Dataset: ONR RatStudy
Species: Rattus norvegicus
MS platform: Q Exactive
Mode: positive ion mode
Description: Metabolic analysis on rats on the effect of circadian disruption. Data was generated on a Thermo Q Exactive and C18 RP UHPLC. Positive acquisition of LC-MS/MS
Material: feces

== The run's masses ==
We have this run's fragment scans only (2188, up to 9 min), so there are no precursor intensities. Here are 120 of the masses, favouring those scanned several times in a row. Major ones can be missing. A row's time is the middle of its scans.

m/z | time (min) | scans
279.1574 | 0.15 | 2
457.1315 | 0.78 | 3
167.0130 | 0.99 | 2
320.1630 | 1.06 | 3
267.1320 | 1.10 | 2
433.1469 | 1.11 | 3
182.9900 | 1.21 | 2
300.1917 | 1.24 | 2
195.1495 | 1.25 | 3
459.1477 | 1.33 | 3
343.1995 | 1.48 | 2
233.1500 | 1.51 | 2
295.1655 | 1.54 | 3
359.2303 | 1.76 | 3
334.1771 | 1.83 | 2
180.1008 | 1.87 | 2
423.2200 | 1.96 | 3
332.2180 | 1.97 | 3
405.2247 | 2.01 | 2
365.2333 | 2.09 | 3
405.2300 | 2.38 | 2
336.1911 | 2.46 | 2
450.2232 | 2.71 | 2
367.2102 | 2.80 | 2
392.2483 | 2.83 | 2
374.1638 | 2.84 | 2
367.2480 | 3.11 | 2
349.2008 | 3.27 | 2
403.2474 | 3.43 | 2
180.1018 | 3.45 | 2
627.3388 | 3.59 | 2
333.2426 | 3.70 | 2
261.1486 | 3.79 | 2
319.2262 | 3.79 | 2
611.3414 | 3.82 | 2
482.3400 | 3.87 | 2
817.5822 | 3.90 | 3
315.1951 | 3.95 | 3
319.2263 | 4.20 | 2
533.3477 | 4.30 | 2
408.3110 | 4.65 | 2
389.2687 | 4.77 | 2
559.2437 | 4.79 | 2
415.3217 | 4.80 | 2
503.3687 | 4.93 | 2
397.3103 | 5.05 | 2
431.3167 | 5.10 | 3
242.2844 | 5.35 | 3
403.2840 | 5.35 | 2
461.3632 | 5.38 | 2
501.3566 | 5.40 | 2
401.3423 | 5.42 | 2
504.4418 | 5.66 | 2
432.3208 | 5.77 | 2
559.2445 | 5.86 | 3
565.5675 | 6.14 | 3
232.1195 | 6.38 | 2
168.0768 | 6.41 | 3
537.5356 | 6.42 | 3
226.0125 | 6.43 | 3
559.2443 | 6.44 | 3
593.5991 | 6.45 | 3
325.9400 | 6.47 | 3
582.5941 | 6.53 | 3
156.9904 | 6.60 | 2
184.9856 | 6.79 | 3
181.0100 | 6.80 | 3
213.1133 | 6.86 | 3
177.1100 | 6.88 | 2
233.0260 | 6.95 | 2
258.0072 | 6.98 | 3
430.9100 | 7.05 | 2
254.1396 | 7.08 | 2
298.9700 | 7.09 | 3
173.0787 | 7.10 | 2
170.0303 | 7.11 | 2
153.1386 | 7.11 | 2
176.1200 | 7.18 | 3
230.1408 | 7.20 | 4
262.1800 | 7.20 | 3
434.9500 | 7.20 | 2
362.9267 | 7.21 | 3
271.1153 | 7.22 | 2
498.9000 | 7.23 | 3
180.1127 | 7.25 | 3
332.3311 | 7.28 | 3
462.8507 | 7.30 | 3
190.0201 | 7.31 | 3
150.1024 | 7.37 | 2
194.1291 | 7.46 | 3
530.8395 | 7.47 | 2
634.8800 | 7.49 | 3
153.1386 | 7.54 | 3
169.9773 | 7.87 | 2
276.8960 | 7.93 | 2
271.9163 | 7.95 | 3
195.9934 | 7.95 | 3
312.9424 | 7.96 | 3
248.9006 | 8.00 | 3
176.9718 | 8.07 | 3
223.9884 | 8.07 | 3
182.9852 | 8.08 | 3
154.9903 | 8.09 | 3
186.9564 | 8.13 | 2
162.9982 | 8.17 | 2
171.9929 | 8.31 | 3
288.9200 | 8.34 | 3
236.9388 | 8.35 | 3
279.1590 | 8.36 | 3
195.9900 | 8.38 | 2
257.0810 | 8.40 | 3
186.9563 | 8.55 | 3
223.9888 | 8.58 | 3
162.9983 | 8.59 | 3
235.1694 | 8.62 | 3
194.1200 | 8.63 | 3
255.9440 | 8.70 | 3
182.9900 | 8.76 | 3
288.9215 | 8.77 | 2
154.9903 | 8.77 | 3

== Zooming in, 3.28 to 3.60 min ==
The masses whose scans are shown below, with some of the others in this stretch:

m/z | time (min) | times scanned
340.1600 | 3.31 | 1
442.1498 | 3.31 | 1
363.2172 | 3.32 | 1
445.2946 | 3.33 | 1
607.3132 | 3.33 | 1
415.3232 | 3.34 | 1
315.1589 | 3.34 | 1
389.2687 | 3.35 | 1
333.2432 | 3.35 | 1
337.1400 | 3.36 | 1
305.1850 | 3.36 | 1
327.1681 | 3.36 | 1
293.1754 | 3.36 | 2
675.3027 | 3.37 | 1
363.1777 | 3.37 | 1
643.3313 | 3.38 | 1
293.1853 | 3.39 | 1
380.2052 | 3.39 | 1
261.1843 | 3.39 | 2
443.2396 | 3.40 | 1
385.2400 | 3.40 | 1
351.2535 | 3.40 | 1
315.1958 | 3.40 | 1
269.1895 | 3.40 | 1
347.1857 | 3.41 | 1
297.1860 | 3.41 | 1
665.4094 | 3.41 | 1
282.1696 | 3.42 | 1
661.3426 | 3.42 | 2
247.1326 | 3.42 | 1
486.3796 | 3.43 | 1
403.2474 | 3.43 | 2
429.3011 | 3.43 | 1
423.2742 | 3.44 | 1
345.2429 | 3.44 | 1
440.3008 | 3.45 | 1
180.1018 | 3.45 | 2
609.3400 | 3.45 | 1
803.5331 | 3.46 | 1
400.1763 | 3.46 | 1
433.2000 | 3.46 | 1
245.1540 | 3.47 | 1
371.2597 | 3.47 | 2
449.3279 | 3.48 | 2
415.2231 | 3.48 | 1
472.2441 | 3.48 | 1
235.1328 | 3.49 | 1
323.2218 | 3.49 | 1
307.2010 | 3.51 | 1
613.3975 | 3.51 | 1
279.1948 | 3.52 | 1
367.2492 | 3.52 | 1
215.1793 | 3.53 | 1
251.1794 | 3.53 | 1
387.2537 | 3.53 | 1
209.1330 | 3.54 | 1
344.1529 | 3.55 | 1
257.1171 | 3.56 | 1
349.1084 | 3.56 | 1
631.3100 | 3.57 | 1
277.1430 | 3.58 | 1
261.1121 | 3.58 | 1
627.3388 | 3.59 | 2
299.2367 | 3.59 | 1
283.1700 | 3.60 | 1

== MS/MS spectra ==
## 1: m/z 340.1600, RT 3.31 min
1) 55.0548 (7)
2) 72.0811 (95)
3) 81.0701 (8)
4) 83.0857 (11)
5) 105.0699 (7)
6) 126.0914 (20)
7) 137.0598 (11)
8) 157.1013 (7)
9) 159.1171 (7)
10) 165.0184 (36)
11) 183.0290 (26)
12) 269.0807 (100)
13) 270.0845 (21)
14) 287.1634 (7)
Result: Low-mass fragments fit 105.0699 C8H9+, 83.0857 C6H11+, 81.0701 C6H9+, 72.0811 C4H10N+, 55.0548 C4H7+.

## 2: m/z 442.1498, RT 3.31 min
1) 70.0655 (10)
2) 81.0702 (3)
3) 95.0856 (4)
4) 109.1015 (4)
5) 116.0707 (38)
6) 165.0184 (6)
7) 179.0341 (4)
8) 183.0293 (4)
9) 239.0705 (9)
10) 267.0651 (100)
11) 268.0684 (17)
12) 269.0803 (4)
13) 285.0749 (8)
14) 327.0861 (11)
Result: Likely formula C23H23NO8 ([M+H]+, ion C23H24NO8+).
Peak assignments:
  70.0655 C4H8N+
  116.0707 C5H10NO2+
  165.0184 C8H5O4+
  179.0341 C9H7O4+
  183.0293 C8H7O5+
  239.0705 C15H11O3+
  267.0651 C16H11O4+ (C7H13NO4 lost)
  269.0803 C16H13O4+ (C7H11NO4 lost)
  285.0749 C16H13O5+ (C7H11NO3 lost)
  327.0861 C18H15O6+ (C5H9NO2 lost)
Possible structures for C23H23NO8 [M+H]+ (probability):
  0.12 CC(=O)OC1C(=O)c2c(cc(O)c(CN3CCCC3C(=O)O)c2O)OC1c1ccccc1 (in silico)
  0.88 none of these

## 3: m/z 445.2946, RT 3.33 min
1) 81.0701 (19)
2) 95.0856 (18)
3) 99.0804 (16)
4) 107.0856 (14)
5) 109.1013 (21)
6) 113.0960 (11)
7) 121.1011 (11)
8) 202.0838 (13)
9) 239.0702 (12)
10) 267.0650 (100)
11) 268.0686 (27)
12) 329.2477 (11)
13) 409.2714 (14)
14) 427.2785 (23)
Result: Best ion formula, uncertain: C27H41O5+.
Peak assignments:
  81.0701 C6H9+
  95.0856 C7H11+
  99.0804 C6H11O+
  107.0856 C8H11+
  109.1013 C8H13+
  113.0960 C7H13O+
  121.1011 C9H13+
  239.0702 C15H11O3+
  329.2477 C22H33O2+ (C5H8O3 lost)

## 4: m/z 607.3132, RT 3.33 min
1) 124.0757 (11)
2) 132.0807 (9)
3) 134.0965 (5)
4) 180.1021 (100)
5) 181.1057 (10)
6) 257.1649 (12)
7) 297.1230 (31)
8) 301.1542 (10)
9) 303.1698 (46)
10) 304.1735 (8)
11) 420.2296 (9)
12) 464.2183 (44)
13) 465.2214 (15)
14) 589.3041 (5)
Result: Likely formula C33H42N4O7 ([M+H]+, ion C33H43N4O7+).
Peak assignments:
  124.0757 C7H10NO+
  132.0807 C9H10N+
  134.0965 C9H12N+
  180.1021 C10H14NO2+
  257.1649 C16H21N2O+
  297.1230 C17H17N2O3+
  301.1542 C17H21N2O3+
  303.1698 C17H23N2O3+
  420.2296 C25H30N3O3+ (C8H13NO4 lost)
  464.2183 C26H30N3O5+ (C7H13NO2 lost)
  589.3041 C33H41N4O6+ (H2O lost)

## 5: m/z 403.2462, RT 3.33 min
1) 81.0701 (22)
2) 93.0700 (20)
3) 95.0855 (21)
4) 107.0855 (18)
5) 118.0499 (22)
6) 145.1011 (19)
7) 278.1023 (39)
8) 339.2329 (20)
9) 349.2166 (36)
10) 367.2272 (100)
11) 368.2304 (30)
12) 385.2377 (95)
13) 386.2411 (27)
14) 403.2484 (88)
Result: Neutral losses: H2O to 385.2377. Low-mass fragments fit 145.1011 C11H13+, 118.0499 C4H8NO3+, 107.0855 C8H11+, 95.0855 C7H11+, 93.0700 C7H9+, 81.0701 C6H9+.

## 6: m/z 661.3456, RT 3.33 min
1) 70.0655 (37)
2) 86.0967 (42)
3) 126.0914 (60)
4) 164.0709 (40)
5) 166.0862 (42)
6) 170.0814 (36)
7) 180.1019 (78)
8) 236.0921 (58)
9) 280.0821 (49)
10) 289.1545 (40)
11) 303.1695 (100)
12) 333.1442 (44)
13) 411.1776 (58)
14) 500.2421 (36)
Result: Best ion formula, uncertain: C33H49N4O10+.
Peak assignments:
  70.0655 C4H8N+
  86.0967 C5H12N+
  126.0914 C7H12NO+
  164.0709 C9H10NO2+
  166.0862 C9H12NO2+
  170.0814 C8H12NO3+
  180.1019 C10H14NO2+
  236.0921 C12H14NO4+
  280.0821 C13H14NO6+
  289.1545 C16H21N2O3+
  303.1695 C17H23N2O3+
  333.1442 C17H21N2O5+
  411.1776 C19H27N2O8+

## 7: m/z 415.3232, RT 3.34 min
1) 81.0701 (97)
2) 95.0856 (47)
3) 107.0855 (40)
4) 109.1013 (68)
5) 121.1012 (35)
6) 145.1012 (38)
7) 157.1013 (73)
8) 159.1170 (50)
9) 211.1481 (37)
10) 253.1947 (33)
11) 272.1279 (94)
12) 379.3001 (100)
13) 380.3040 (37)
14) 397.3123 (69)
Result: Best ion formula, uncertain: C27H43O3+. This scan alone may not settle the call.
Peak assignments:
  81.0701 C6H9+
  95.0856 C7H11+
  107.0855 C8H11+
  109.1013 C8H13+
  121.1012 C9H13+
  145.1012 C11H13+
  157.1013 C12H13+
  159.1170 C12H15+
  211.1481 C16H19+
  253.1947 C19H25+ (C8H18O3 lost)
  379.3001 C27H39O+ (2 H2O lost)
  397.3123 C27H41O2+ (H2O lost)

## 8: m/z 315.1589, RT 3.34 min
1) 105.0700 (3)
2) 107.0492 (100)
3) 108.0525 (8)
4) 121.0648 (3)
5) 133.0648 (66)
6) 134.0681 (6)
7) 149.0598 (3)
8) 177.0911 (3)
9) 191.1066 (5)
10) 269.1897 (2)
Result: C19H22O4, seen as [M+H]+. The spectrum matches Platyphyllonol, O=C(CCc1ccc(O)cc1)CC(O)CCc1ccc(O)cc1 (MSI level 2). Stereochemistry is not determined.
Peak assignments:
  105.0700 C8H9+
  107.0492 C7H7O+ hydroxybenzyl
  121.0648 C8H9O+ (C11H14O3 lost)
  133.0648 C9H9O+ (C10H14O3 lost)

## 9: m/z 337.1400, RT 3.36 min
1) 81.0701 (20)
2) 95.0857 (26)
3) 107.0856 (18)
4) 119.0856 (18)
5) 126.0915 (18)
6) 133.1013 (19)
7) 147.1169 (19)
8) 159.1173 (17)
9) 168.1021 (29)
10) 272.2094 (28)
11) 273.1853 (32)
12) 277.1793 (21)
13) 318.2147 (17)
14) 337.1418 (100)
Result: Comes out with scan 8, and the two masses fit one molecule, C19H22O4, as [M+H]+ there and [M+Na]+ here. So this ion is probably C19H22NaO4+.
Peak assignments:
  81.0701 C6H9+
  95.0857 C7H11+
  107.0856 C8H11+
  119.0856 C9H11+
  133.1013 C10H13+
  147.1169 C11H15+ (C8H7NaO4 lost)
  159.1173 C12H15+ (C7H7NaO4 lost)
  337.1418 precursor

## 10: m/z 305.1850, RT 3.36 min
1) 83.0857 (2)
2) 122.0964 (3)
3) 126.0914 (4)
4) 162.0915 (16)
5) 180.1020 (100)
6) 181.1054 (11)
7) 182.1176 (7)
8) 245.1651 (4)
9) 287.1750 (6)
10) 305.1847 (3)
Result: Tentative formulas, best first: C17H25N2O3+ 0.90. If right, neutral C17H24N2O3, [M+H]+. Assuming C17H25N2O3+: peaks explained: 287.1750 C17H23N2O2+, 182.1176 C10H16NO2+, 180.1020 C10H14NO2+, 162.0915 C10H12NO+.

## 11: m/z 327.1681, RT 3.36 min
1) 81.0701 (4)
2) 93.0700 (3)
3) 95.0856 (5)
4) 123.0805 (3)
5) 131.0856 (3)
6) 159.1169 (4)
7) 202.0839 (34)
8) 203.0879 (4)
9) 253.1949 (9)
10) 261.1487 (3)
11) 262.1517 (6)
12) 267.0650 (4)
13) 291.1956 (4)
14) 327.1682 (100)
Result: Low-mass fragments fit 159.1169 C12H15+, 131.0856 C10H11+, 95.0856 C7H11+, 93.0700 C7H9+, 81.0701 C6H9+.

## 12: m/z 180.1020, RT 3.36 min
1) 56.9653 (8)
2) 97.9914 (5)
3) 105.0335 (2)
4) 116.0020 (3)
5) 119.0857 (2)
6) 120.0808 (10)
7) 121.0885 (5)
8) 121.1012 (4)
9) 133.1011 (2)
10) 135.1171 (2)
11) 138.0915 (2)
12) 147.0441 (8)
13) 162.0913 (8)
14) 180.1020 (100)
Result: Likely formula C10H13NO2 ([M+H]+, ion C10H14NO2+).
Peak assignments:
  105.0335 C7H5O+ (C3H9NO lost)
  119.0857 C9H11+ (CH3NO2 lost)
  120.0808 C8H10N+ (C2H4O2 lost)
  121.0885 C8H11N+•
  121.1012 C9H13+ (CHNO2 lost)
  138.0915 C8H12NO+ (C2H2O lost)
  162.0913 C10H12NO+ (H2O lost)
  180.1020 precursor

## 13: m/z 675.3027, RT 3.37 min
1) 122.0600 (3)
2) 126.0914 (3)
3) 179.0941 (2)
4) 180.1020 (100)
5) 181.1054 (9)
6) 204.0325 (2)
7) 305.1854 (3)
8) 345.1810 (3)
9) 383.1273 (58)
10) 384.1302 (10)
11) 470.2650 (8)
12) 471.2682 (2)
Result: Best ion formula, uncertain: C34H44N4NaO9+. This ion alone may not settle the call.
Peak assignments:
  180.1020 C10H14NO2+

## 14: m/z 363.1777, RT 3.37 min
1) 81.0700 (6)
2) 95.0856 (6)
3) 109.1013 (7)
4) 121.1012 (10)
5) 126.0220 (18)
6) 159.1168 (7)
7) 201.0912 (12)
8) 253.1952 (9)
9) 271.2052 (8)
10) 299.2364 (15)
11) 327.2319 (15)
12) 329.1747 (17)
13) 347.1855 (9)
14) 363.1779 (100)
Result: Low-mass fragments fit 159.1168 C12H15+, 121.1012 C9H13+, 109.1013 C8H13+, 95.0856 C7H11+, 81.0700 C6H9+.

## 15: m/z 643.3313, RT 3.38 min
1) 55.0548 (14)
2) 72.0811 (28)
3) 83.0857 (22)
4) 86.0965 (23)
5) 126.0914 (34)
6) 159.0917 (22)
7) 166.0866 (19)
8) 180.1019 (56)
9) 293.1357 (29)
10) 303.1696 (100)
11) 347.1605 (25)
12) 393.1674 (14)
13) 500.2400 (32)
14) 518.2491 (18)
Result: Likely formula C33H46N4O9 ([M+H]+, ion C33H47N4O9+).
Peak assignments:
  55.0548 C4H7+
  72.0811 C4H10N+
  83.0857 C6H11+
  86.0965 C5H12N+
  126.0914 C7H12NO+
  159.0917 C10H11N2+
  166.0866 C9H12NO2+
  180.1019 C10H14NO2+
  293.1357 C11H21N2O7+
  303.1696 C17H23N2O3+
  347.1605 C18H23N2O5+
  393.1674 C19H25N2O7+
  500.2400 C26H34N3O7+ (C7H13NO2 lost)
  518.2491 C26H36N3O8+ (C7H11NO lost)

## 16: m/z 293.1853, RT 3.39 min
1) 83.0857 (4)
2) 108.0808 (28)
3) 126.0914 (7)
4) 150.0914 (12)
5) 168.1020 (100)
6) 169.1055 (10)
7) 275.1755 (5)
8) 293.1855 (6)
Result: The ion is C16H25N2O3+.
Peak assignments:
  108.0808 C7H10N+ (C9H15NO3 lost)
  126.0914 C7H12NO+ (C9H13NO2 lost)
  150.0914 C9H12NO+ (C7H13NO2 lost)
  168.1020 C9H14NO2+ (C7H11NO lost)
  275.1755 C16H23N2O2+ (H2O lost)
  293.1855 precursor

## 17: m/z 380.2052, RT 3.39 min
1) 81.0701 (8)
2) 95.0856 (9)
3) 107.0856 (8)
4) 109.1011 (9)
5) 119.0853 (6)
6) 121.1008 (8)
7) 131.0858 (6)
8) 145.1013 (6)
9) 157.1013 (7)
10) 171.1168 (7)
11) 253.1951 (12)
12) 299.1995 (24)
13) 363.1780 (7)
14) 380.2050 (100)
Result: Best ion formula, uncertain: C18H31NNaO6+. This ion alone may not settle the call.
Peak assignments:
  81.0701 C6H9+
  95.0856 C7H11+
  107.0856 C8H11+
  109.1011 C8H13+
  119.0853 C9H11+
  121.1008 C9H13+
  131.0858 C10H11+
  145.1013 C11H13+
  157.1013 C12H13+
  171.1168 C13H15+
  363.1780 C18H28NaO6+ (NH3 lost)
  380.2050 precursor

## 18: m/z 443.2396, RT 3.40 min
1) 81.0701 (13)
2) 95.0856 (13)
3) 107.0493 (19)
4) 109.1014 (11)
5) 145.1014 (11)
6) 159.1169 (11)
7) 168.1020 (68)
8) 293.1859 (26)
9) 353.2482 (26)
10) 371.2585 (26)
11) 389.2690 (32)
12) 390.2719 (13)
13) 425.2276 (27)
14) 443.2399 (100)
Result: Likely formula C24H36O6 ([M+Na]+, ion C24H36NaO6+).

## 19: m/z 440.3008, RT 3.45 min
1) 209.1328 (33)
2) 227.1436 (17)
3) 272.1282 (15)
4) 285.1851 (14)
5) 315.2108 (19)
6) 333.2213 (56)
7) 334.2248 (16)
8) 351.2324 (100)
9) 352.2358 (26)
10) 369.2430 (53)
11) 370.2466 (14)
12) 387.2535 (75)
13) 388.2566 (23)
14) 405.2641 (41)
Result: Likely formula C24H38O6 ([M+NH4]+, ion C24H42NO6+).
Peak assignments:
  209.1328 C16H17+
  227.1436 C16H19O+
  351.2324 C24H31O2+
  369.2430 C24H33O3+
  387.2535 C24H35O4+ (2 H2O + NH3 lost)
  405.2641 C24H37O5+ (H2O + NH3 lost)
Possible structures for C24H38O6 [M+NH4]+ (probability):
  0.15 CC(CCC(=O)O)C1CCC2C3C(=O)C(O)C4CC(O)CCC4(C)C3CC(O)C12C
  0.11 CC(CCC(=O)O)C1CCC2C3C(O)CC4CC(O)CCC4(C)C3C(=O)C(O)C12C
  0.05 CC(CCC(=O)O)C1CCC2C3C(O)CC4CC(=O)C(O)CC4(C)C3CC(O)C12C
  0.69 none of these

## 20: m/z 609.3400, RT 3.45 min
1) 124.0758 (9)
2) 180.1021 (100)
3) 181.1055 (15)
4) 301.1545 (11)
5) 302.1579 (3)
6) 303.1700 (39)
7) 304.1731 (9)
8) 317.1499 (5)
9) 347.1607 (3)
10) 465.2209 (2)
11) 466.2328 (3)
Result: Best ion formula, uncertain: C34H50NaO8+. This ion alone may not settle the call. Some main peaks are unassigned, so the spectrum may be mixed.

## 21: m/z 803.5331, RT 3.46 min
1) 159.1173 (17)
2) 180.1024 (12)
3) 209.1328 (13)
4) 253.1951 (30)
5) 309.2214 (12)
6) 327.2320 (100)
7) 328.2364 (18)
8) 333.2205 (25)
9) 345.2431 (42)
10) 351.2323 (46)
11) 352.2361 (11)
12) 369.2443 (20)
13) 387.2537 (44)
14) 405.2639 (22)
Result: Low-mass fragments fit 159.1173 C12H15+.

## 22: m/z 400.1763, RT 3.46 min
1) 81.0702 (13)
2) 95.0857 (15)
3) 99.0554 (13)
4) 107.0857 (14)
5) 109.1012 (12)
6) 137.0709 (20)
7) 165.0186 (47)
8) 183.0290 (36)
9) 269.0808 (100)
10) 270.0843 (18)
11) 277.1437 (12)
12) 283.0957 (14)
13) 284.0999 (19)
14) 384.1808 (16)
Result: Best ion formula, uncertain: C19H30NO6S+. This scan alone may not settle the call.

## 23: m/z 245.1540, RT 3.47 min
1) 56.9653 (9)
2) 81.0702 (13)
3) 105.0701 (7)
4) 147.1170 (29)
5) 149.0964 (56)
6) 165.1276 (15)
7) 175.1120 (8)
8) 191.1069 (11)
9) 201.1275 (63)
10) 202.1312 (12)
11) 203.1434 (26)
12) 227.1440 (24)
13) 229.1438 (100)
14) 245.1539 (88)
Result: The ion is C16H21O2+.
Peak assignments:
  81.0702 C6H9+ (C10H12O2 lost)
  105.0701 C8H9+ (C8H12O2 lost)
  147.1170 C11H15+ (C5H6O2 lost)
  149.0964 C10H13O+ (C6H8O lost)
  165.1276 C11H17O+ (C5H4O lost)
  175.1120 C12H15O+ (C4H6O lost)
  191.1069 C12H15O2+ (C4H6 lost)
  201.1275 C14H17O+ (C2H4O lost)
  203.1434 C14H19O+ (C2H2O lost)
  227.1440 C16H19O+ (H2O lost)
  245.1539 precursor

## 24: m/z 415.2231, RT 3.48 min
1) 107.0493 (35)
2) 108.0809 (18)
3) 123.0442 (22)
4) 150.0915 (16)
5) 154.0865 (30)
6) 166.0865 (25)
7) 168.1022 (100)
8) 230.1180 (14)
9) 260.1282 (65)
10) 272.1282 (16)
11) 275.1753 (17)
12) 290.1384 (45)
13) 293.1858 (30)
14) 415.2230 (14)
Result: Likely formula C23H30N2O5 ([M+H]+, ion C23H31N2O5+).
Peak assignments:
  107.0493 C7H7O+
  108.0809 C7H10N+
  123.0442 C7H7O2+
  150.0915 C9H12NO+
  154.0865 C8H12NO2+
  166.0865 C9H12NO2+
  168.1022 C9H14NO2+
  230.1180 C14H16NO2+ (C9H15NO3 lost)
  260.1282 C15H18NO3+ (C8H13NO2 lost)
  272.1282 C16H18NO3+ (C7H13NO2 lost)
  275.1753 C16H23N2O2+ (C7H8O3 lost)
  290.1384 C16H20NO4+ (C7H11NO lost)
  293.1858 C16H25N2O3+ (C7H6O2 lost)
  415.2230 precursor

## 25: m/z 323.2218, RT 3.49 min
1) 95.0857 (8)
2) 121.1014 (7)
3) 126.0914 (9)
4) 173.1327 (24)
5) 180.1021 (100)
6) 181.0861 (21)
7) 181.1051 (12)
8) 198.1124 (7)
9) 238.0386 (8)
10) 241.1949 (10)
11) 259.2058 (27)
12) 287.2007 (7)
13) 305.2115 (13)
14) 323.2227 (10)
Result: The ion is C19H31O4+. This scan alone may not settle the call. Some main peaks are unassigned, so the spectrum may be mixed.

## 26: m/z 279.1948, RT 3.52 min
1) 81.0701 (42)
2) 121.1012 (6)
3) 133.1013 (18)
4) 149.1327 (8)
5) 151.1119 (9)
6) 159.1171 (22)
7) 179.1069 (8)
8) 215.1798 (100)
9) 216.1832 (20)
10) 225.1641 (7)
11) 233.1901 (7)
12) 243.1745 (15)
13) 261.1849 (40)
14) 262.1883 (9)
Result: Likely formula C17H26O3 ([M+H]+, ion C17H27O3+).
Peak assignments:
  81.0701 C6H9+ (C11H18O3 lost)
  121.1012 C9H13+ (C8H14O3 lost)
  133.1013 C10H13+ (C7H14O3 lost)
  149.1327 C11H17+ (C6H10O3 lost)
  151.1119 C10H15O+ (C7H12O2 lost)
  159.1171 C12H15+ (C5H12O3 lost)
  179.1069 C11H15O2+ (C6H12O lost)
  215.1798 C16H23+ (CH2O2 + H2O lost)
  225.1641 C17H21+ (3 H2O lost)
  233.1901 C16H25O+ (CH2O2 lost)
  243.1745 C17H23O+ (2 H2O lost)
  261.1849 C17H25O2+ (H2O lost)

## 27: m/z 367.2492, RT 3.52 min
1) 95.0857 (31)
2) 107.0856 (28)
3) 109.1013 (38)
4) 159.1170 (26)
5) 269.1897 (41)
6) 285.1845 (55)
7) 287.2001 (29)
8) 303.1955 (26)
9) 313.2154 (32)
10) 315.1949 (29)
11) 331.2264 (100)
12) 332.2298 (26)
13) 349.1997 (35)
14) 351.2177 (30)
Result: Likely formula C21H34O5 ([M+H]+, ion C21H35O5+). This scan alone may not settle the call.
Peak assignments:
  95.0857 C7H11+
  107.0856 C8H11+
  109.1013 C8H13+
  159.1170 C12H15+
  269.1897 C19H25O+
  285.1845 C19H25O2+
  287.2001 C19H27O2+
  303.1955 C19H27O3+
  313.2154 C21H29O2+ (3 H2O lost)
  315.1949 C20H27O3+
  331.2264 C21H31O3+ (2 H2O lost)
  351.2177 C20H31O5+ (CH4 lost)
Possible structures for C21H34O5 [M+H]+ (probability):
  0.31 Cortolone, CC12CCC(O)CC1CCC1C2C(=O)CC2(C)C1CCC2(O)C(O)CO
  0.69 none of these

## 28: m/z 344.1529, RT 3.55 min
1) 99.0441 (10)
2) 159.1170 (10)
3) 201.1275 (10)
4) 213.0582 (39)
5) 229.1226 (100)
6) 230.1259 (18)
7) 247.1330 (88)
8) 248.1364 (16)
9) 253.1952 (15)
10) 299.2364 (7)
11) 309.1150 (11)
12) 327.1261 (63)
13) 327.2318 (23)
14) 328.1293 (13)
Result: Likely formula C16H22O5S ([M+NH4]+, ion C16H26NO5S+).
Peak assignments:
  99.0441 C5H7O2+
  159.1170 C12H15+ (C4H11NO5S lost)
  201.1275 C14H17O+
  213.0582 C10H13O3S+ (C6H13NO2 lost)
  229.1226 C15H17O2+
  247.1330 C15H19O3+
  309.1150 C16H21O4S+ (H2O + NH3 lost)
  327.1261 C16H23O5S+ (NH3 lost)

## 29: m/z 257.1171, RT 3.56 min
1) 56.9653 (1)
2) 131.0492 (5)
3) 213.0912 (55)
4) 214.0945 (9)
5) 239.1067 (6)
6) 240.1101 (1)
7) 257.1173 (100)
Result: The ion is C16H17O3+.
Peak assignments:
  131.0492 C9H7O+ (C7H10O2 lost)
  213.0912 C14H13O2+ (C2H4O lost)
  239.1067 C16H15O2+ (H2O lost)
  257.1173 precursor

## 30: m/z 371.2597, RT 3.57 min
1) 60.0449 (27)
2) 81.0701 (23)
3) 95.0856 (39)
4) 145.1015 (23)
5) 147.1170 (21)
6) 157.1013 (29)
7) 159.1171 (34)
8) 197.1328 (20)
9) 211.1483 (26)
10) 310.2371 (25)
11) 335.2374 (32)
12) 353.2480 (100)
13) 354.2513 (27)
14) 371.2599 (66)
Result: Likely formula C24H38O5 ([M+H-2H2O]+, ion C24H35O3+). Class: Steroids and steroid derivatives.
Peak assignments:
  81.0701 C6H9+
  95.0856 C7H11+
  145.1015 C11H13+
  147.1170 C11H15+
  157.1013 C12H13+
  159.1171 C12H15+
  197.1328 C15H17+ (C9H18O3 lost)
  211.1483 C16H19+ (C8H16O3 lost)
  335.2374 C24H31O+ (2 H2O lost)
  353.2480 C24H33O2+ (H2O lost)
  371.2599 precursor
Possible structures for C24H38O5 [M+H-2H2O]+ (probability):
  0.12 CC(CCC(=O)O)C1CCC2C3C(=CC(O)C12C)C1(C)CCC(O)CC1CC3O
  0.10 CC(CCC(=O)O)C1CCC2C3C(=O)C(O)C4CC(O)CCC4(C)C3CCC12C
  0.03 CC(CCC(=O)O)C1CCC2C3C(O)C=C4CC(O)CCC4(C)C3C(O)CC12C
  0.75 none of these

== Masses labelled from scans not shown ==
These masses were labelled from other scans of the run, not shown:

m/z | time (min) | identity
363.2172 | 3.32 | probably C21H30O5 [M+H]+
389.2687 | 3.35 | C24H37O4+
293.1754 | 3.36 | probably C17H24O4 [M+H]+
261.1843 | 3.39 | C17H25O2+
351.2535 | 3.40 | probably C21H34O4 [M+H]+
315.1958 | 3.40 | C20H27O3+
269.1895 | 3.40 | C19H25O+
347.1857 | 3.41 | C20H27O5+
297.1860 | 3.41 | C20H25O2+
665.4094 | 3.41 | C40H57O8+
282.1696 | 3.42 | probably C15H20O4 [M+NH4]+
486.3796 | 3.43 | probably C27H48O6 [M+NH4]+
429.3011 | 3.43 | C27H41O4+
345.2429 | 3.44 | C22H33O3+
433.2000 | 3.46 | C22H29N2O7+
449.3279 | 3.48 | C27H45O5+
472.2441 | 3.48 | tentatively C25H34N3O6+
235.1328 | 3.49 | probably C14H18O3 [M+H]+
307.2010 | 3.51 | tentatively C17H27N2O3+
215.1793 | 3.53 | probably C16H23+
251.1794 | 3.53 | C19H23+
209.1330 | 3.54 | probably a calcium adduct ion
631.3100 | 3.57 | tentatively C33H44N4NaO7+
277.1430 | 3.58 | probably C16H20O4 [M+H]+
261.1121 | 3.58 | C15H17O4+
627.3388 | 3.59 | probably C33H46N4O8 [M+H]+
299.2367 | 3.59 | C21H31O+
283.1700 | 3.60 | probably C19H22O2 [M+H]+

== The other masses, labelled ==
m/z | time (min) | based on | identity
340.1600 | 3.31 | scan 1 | unassigned
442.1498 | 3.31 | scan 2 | probably C23H23NO8 [M+H]+
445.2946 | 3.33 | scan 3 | tentatively C27H41O5+
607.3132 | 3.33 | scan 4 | probably C33H42N4O7 [M+H]+
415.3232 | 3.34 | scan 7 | tentatively C27H43O3+
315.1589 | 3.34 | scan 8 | putatively Platyphyllonol, C19H22O4 [M+H]+
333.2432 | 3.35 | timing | probably [M+H-H2O]+ of the molecule that gives 351.2535 (C21H34O4)
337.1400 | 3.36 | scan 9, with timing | probably [M+Na]+ of the molecule that gives 315.1589 (putatively Platyphyllonol)
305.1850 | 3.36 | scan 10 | unassigned
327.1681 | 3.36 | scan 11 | unassigned
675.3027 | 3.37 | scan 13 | tentatively C34H44N4NaO9+
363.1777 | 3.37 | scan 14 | unassigned
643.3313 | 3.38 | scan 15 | probably C33H46N4O9 [M+H]+
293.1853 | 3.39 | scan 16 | C16H25N2O3+
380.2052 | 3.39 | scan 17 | tentatively C18H31NNaO6+
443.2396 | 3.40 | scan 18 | probably C24H36O6 [M+Na]+
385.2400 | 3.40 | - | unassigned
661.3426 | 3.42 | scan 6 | tentatively C33H49N4O10+
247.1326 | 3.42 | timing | probably [M+H-H2O]+ of the molecule that gives 282.1696 (C15H20O4)
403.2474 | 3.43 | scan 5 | unassigned
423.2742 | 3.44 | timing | probably [M+H]+ of the molecule that gives 440.3008 (C24H38O6)
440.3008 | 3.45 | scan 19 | probably C24H38O6 [M+NH4]+
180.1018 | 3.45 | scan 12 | probably C10H13NO2 [M+H]+
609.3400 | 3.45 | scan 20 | tentatively C34H50NaO8+ (the spectrum may be mixed)
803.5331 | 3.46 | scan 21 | unassigned
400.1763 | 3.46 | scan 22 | tentatively C19H30NO6S+
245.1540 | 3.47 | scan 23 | C16H21O2+
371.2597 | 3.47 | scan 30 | probably C24H38O5 [M+H-2H2O]+
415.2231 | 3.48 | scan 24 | probably C23H30N2O5 [M+H]+
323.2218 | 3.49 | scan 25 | probably C19H31O4+ (the spectrum may be mixed)
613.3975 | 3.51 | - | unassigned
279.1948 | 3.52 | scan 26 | probably C17H26O3 [M+H]+
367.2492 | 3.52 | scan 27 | probably C21H34O5 [M+H]+
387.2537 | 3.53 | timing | probably [M+H-2H2O]+ of the molecule that gives 440.3008 (C24H38O6)
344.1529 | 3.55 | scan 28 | probably C16H22O5S [M+NH4]+
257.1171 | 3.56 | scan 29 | C16H17O3+
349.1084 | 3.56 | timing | probably [M+Na]+ of the molecule that gives 344.1529 (C16H22O5S)

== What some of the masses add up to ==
- At 3.34 min, 2 masses probably come from one molecule, putatively Platyphyllonol (C19H22O4): 315.1589 [M+H]+ and 337.1400 [M+Na]+.
- At 3.40 min, 2 masses probably come from one molecule, C21H34O4: 351.2535 [M+H]+ and 333.2432 [M+H-H2O]+.
- At 3.42 min, 2 masses probably come from one molecule, C15H20O4: 282.1696 [M+NH4]+ and 247.1326 [M+H-H2O]+.
- At 3.45 min, 3 masses probably come from one molecule, C24H38O6: 440.3008 [M+NH4]+, 423.2742 [M+H]+ and 387.2537 [M+H-2H2O]+.
- At 3.55 min, 2 masses probably come from one molecule, C16H22O5S: 344.1529 [M+NH4]+ and 349.1084 [M+Na]+.